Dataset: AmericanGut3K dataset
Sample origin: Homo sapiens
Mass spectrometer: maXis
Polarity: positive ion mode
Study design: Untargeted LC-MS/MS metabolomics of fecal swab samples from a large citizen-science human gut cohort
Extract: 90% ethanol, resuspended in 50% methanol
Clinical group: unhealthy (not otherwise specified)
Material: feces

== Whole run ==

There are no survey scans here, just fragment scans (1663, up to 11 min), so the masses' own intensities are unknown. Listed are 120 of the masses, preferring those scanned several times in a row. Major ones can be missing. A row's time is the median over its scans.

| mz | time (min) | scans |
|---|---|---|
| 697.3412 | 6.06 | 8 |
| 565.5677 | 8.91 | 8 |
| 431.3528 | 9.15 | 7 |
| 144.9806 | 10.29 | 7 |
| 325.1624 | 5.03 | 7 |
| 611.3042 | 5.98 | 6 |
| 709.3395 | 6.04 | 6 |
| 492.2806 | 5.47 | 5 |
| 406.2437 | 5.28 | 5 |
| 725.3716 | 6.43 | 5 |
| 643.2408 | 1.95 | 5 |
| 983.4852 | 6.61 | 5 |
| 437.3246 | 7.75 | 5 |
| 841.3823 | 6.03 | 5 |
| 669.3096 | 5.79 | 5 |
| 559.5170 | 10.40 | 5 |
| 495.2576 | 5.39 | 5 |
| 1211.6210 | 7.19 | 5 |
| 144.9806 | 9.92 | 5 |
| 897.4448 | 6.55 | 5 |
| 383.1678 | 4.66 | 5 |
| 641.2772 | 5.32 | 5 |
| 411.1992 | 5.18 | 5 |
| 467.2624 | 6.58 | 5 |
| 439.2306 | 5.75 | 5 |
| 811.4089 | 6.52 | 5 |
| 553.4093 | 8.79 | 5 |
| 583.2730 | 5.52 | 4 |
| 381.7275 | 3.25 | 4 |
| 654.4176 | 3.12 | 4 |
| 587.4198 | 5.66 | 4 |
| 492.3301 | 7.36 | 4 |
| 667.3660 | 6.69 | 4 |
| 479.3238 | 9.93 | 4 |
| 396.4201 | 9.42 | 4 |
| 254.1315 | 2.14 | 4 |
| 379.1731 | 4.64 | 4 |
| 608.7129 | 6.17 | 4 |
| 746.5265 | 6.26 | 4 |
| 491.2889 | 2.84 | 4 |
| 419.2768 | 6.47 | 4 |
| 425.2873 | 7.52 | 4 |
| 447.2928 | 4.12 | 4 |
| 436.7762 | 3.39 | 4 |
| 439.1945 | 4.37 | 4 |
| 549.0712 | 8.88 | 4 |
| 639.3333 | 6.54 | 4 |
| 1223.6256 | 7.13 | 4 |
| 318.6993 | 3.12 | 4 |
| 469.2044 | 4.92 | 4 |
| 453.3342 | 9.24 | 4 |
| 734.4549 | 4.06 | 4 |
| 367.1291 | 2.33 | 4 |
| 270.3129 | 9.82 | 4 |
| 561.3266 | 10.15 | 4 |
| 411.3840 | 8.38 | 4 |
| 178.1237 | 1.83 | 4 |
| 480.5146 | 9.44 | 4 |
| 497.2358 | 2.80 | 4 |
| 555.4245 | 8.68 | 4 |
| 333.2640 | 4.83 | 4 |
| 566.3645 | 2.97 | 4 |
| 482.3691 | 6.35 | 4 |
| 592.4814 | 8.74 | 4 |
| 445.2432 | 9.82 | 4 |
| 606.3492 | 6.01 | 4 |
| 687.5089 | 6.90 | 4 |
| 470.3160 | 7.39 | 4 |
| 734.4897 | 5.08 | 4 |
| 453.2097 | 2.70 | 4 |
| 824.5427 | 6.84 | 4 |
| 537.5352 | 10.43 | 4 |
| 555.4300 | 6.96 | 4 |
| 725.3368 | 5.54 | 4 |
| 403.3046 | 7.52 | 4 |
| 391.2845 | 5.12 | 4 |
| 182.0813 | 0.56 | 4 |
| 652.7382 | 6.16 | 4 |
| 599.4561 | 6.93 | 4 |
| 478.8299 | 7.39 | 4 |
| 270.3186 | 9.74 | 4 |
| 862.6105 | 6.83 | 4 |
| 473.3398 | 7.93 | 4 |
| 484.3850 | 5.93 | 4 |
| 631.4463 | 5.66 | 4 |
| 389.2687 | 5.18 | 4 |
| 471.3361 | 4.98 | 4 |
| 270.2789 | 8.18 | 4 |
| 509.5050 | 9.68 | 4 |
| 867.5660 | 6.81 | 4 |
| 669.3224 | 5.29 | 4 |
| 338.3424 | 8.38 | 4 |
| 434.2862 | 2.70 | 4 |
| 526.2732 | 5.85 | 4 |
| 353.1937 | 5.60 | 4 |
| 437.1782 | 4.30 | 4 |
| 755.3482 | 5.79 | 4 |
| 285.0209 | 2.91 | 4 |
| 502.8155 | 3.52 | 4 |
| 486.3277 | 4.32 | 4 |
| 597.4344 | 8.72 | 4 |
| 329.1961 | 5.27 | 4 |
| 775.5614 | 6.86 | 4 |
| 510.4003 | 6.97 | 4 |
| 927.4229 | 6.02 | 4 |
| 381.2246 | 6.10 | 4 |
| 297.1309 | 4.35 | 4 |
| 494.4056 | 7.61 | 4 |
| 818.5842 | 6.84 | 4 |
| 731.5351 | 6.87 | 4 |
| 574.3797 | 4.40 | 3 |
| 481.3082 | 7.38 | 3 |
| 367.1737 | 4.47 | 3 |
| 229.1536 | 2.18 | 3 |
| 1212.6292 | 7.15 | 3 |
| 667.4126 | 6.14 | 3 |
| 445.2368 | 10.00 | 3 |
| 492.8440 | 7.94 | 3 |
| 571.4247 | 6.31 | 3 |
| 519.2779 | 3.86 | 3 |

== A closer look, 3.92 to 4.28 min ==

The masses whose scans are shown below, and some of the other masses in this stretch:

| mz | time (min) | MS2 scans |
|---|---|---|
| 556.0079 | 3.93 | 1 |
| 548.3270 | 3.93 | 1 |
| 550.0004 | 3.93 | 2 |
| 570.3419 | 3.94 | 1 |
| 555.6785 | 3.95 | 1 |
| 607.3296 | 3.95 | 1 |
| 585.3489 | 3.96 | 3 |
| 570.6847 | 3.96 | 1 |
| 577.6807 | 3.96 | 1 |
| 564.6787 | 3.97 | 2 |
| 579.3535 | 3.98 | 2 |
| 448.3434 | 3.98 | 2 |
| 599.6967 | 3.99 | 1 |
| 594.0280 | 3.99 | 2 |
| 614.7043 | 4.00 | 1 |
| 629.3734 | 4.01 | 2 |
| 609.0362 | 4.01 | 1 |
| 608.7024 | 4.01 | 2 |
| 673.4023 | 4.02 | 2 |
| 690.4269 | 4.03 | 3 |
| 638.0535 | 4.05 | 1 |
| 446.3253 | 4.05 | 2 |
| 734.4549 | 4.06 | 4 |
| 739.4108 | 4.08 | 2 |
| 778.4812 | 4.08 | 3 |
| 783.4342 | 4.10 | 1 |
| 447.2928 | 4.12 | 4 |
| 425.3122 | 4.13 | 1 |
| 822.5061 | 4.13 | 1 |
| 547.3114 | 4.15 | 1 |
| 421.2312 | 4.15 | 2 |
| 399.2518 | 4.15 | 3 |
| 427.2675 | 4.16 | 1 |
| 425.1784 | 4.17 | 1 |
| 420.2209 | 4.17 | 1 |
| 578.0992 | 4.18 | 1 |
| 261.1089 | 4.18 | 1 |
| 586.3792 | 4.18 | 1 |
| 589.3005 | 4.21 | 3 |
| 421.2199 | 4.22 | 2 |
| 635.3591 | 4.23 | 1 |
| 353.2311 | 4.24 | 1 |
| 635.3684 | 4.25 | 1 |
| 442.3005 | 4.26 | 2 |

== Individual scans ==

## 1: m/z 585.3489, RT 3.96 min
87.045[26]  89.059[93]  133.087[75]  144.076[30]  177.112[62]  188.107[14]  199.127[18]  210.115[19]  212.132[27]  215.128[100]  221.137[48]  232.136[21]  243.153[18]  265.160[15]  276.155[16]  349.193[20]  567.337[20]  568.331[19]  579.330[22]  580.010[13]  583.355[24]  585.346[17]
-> Ion formula probably C27H53O13+. This scan alone may not settle the call.

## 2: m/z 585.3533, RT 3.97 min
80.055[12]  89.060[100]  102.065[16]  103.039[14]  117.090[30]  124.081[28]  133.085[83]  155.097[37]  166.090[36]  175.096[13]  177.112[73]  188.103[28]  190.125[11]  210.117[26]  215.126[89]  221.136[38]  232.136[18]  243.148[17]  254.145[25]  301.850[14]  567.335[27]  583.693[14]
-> Small ions: 103.039 C4H7O3+, 102.065 C3H8N3O+, 89.060 C4H9O2+. Often a marker: 89.060 (polyethylene glycol unit); isomers are possible.

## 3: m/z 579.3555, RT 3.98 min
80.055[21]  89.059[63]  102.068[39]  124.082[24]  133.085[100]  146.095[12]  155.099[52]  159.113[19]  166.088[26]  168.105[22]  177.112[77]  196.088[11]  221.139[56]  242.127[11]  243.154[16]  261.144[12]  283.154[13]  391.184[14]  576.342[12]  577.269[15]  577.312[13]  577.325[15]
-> Ion formula probably C32H51O9+. This scan alone may not settle the call.

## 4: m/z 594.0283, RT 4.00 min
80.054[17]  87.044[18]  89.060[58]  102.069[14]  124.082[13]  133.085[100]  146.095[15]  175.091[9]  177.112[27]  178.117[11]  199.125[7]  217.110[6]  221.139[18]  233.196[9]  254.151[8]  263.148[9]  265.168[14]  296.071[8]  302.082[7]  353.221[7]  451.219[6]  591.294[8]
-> Small ions: 89.060 C4H9O2+, 87.044 C4H7O2+. Often a marker: 89.060 (polyethylene glycol unit); isomers are possible.

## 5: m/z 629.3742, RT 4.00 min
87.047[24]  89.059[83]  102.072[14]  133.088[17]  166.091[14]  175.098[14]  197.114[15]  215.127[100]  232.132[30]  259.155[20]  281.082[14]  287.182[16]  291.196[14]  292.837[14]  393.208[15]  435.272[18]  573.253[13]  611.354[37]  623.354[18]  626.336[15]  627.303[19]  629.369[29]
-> Ion formula probably C29H57O14+. This scan alone may not settle the call.

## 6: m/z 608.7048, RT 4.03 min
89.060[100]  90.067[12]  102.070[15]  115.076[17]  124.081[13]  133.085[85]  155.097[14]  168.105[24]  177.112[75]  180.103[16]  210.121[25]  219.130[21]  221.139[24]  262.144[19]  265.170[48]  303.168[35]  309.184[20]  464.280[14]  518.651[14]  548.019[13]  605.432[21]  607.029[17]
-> Small ions: 115.076 C6H11O2+, 89.060 C4H9O2+. Often a marker: 89.060 (polyethylene glycol unit); isomers are possible.

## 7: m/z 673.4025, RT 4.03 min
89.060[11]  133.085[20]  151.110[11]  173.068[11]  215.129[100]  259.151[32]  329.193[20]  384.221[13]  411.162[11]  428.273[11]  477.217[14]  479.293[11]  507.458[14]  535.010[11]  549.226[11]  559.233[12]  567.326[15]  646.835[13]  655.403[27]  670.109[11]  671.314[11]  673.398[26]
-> Ion formula probably C31H61O15+. This scan alone may not settle the call.

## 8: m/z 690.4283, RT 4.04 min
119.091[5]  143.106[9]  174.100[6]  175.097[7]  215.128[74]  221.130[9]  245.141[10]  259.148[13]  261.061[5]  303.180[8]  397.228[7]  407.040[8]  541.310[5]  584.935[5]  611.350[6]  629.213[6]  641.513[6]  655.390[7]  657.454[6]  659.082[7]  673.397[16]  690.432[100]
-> Unknown.

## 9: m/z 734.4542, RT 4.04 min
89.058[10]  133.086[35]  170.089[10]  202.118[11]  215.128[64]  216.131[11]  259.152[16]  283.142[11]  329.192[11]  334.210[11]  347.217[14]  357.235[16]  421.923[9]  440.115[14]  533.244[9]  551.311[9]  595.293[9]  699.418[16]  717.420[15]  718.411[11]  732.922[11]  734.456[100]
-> The ion is C33H68NO16+. This scan alone may not settle the call.

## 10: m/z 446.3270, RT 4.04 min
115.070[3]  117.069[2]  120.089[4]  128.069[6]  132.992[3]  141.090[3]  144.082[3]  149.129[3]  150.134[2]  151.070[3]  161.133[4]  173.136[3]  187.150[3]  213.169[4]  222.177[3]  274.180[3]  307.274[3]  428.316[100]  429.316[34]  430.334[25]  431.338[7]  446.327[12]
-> The ion is C27H44NO4+. This scan alone may not settle the call.
Annotated peaks: 446.327 C27H44NO4+ precursor | 428.316 C27H42NO3+ (loss of H2O)

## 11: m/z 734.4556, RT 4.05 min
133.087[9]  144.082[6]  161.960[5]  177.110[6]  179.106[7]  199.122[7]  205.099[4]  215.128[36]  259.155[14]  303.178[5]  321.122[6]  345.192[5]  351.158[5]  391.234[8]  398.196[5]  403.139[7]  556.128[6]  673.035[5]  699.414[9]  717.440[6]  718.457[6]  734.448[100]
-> Ion formula probably C33H68NO16+. This scan alone may not settle the call.
Annotated peaks: 734.448 C33H68NO16+ precursor | 699.414 C33H63O15+ (loss of H2O + NH3) | 403.139 C21H23O8+ | 398.196 C23H28NO5+ | 351.158 C22H23O4+ | 345.192 C20H27NO4+• | 321.122 C16H19NO6+• | 303.178 C15H27O6+ | 259.155 C13H23O5+ | 215.128 C11H19O4+ | 179.106 C11H15O2+

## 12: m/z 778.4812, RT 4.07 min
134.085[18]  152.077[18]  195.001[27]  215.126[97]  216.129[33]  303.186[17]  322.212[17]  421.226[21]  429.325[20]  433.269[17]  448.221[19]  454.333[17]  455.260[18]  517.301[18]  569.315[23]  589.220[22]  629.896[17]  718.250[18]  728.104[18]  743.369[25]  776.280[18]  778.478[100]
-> The ion is C35H72NO17+. This scan alone may not settle the call.

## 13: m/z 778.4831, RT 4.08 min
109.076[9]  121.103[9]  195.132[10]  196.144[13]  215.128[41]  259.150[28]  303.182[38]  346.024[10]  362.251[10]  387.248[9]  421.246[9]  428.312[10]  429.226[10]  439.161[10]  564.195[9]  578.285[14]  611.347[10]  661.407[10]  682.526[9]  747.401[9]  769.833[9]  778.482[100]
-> Ion formula probably C35H72NO17+. This scan alone may not settle the call.

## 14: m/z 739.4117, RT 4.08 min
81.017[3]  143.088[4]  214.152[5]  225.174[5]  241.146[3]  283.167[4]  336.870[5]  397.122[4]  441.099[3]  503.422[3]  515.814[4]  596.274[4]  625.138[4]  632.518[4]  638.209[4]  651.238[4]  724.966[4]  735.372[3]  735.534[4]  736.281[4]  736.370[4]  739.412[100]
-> Ion formula probably C33H64NaO16+. Another ion of the same compound would help confirm this.

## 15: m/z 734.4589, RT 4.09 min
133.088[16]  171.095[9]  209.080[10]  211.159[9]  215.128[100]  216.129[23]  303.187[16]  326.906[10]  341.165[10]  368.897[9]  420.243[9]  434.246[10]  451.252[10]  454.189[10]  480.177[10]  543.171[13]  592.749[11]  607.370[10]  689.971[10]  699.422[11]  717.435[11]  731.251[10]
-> Losses from the precursor: H2O + NH3 to 699.422.

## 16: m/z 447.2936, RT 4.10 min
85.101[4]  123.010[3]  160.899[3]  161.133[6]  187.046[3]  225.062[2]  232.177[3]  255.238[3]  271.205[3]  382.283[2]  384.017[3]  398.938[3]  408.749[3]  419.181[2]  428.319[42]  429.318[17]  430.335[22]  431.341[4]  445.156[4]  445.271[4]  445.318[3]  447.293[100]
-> Ion formula probably C21H44NaO8+. Another ion of the same compound would help confirm this.

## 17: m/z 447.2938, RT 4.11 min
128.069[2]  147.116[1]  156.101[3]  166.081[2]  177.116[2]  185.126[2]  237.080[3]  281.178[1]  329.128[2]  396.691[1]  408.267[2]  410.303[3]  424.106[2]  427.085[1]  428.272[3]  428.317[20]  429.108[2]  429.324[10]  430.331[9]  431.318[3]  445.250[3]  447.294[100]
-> Small ions: 147.116 C11H15+.

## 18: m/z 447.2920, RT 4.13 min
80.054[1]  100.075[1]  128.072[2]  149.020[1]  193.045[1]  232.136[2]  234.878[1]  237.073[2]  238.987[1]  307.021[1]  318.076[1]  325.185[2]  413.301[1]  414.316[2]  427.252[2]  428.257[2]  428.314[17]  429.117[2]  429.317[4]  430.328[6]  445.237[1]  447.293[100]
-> Ion formula probably C21H44NaO8+. Another ion of the same compound would help confirm this.

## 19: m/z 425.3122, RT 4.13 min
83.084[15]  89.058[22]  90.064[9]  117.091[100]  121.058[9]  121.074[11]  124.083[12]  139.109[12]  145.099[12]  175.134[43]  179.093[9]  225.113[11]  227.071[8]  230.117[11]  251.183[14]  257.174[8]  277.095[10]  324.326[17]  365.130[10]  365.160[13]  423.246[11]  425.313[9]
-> Likely PPG (7), CC(O)COC(C)COC(C)COC(C)COC(C)COC(C)COC(C)CO (C21H44O8, [M+H]+).

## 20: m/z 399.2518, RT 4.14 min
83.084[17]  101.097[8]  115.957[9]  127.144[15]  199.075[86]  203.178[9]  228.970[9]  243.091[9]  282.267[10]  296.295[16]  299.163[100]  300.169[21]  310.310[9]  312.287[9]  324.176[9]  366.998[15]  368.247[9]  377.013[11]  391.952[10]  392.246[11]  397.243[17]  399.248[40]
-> [M+H]+ of C18H39O7P; best candidate, uncertain: Tri(butoxyethyl)phosphate, CCCCOCCOP(=O)(OCCOCCCC)OCCOCCCC.

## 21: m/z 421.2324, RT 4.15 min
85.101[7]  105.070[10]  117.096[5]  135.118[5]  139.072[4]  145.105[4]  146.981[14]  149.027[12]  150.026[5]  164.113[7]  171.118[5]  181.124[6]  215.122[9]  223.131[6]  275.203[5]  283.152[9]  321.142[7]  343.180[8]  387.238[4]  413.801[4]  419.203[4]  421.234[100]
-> Ion formula probably C18H39NaO7P+. Another ion of the same compound would help confirm this.

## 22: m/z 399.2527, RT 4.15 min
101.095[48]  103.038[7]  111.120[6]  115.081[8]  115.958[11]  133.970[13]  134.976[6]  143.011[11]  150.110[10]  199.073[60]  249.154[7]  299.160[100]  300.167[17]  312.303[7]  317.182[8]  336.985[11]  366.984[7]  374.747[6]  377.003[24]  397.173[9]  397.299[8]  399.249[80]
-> [M+H]+ of C18H39O7P; best candidate, uncertain: Tri(butoxyethyl)phosphate, CCCCOCCOP(=O)(OCCOCCCC)OCCOCCCC.
Annotated peaks: 399.249 C18H40O7P+ precursor | 299.160 C12H28O6P+ | 199.073 C6H16O5P+ | 143.011 C2H8O5P+ | 101.095 C6H13O+
Candidates for C18H39O7P [M+H]+, with the chance of each: Tri(butoxyethyl)phosphate, CCCCOCCOP(=O)(OCCOCCCC)OCCOCCCC 0.63 | none of these 0.37

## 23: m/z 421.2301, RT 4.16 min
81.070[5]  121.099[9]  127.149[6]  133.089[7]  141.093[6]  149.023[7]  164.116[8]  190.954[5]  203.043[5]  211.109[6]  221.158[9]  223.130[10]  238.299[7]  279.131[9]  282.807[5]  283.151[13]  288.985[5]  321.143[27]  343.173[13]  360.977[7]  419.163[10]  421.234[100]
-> Ion formula probably C18H39NaO7P+. Another ion of the same compound would help confirm this.

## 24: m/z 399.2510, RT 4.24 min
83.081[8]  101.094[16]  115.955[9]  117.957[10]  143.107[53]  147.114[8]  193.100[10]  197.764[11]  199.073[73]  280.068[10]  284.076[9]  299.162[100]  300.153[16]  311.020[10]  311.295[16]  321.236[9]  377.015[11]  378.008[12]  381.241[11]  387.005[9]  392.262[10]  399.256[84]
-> Losses from the precursor: H2O to 381.241. Formula candidates: C18H40O7P+, score 0.61. The first would be C18H39O7P as [M+H]+. Under C18H40O7P+: fragments: 381.241 C18H38O6P+, 299.162 C12H28O6P+, 199.073 C6H16O5P+, 143.107 C8H15O2+. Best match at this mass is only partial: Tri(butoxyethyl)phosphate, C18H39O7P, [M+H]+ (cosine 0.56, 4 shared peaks).

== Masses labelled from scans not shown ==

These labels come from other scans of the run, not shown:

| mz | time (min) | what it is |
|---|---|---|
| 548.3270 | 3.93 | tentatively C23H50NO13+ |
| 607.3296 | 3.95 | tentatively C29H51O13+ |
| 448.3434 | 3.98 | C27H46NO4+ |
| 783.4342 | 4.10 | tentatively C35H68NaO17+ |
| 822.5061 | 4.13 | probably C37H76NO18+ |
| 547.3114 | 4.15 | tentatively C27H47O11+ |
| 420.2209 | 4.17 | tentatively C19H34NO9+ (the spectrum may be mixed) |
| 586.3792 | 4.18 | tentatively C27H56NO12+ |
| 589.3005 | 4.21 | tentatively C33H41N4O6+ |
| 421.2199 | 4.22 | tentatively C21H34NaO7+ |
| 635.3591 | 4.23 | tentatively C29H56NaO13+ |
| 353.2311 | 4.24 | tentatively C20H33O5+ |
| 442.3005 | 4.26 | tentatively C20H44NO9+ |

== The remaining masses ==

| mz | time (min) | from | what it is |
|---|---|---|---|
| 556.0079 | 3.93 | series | probably an ethoxylated polymer, in a series with steps of C2H4O |
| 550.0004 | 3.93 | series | probably an ethoxylated polymer, in a series with steps of C2H4O |
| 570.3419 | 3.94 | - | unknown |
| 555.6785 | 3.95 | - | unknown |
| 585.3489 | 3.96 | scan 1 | tentatively C27H53O13+ |
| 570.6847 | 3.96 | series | probably an ethoxylated polymer, in a series with steps of C2H4O |
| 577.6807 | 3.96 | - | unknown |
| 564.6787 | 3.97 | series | probably an ethoxylated polymer, in a series with steps of C2H4O |
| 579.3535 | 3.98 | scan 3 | tentatively C32H51O9+, in a PEG-type series, so probably a contaminant |
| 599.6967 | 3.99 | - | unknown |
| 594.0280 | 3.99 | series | probably an ethoxylated polymer, in a series with steps of C2H4O |
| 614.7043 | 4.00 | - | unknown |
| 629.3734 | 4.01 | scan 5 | tentatively C29H57O14+ |
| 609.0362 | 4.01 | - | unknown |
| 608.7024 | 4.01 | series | probably an ethoxylated polymer, in a series with steps of C2H4O |
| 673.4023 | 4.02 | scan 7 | tentatively C31H61O15+ |
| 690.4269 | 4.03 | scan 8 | unknown |
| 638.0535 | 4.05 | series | probably an ethoxylated polymer, in a series with steps of C2H4O |
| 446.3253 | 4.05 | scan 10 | probably C27H44NO4+ |
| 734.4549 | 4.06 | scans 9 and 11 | probably C33H68NO16+ |
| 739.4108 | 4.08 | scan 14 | tentatively C33H64NaO16+ |
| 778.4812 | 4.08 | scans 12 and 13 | probably C35H72NO17+ |
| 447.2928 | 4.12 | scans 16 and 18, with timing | probably [M+Na]+ of the molecule that gives 425.3122 (likely PPG (7)), usually a lab contaminant |
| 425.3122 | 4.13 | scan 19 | likely PPG (7), C21H44O8 [M+H]+, usually a lab contaminant |
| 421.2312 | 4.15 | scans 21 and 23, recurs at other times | tentatively C18H39NaO7P+ (perhaps background, or a peak's tail) |
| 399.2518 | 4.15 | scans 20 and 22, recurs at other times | tentatively Tri(butoxyethyl)phosphate, C18H39O7P [M+H]+, usually a lab contaminant (perhaps background, or a peak's tail) |
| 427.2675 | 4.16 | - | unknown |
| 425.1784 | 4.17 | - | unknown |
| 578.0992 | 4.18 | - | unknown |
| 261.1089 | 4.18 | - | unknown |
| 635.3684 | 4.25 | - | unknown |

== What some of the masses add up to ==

- At 4.13 min, 2 masses probably come from one molecule, likely PPG (7) (C21H44O8), usually a lab contaminant: 425.3122 [M+H]+ and 447.2928 [M+Na]+.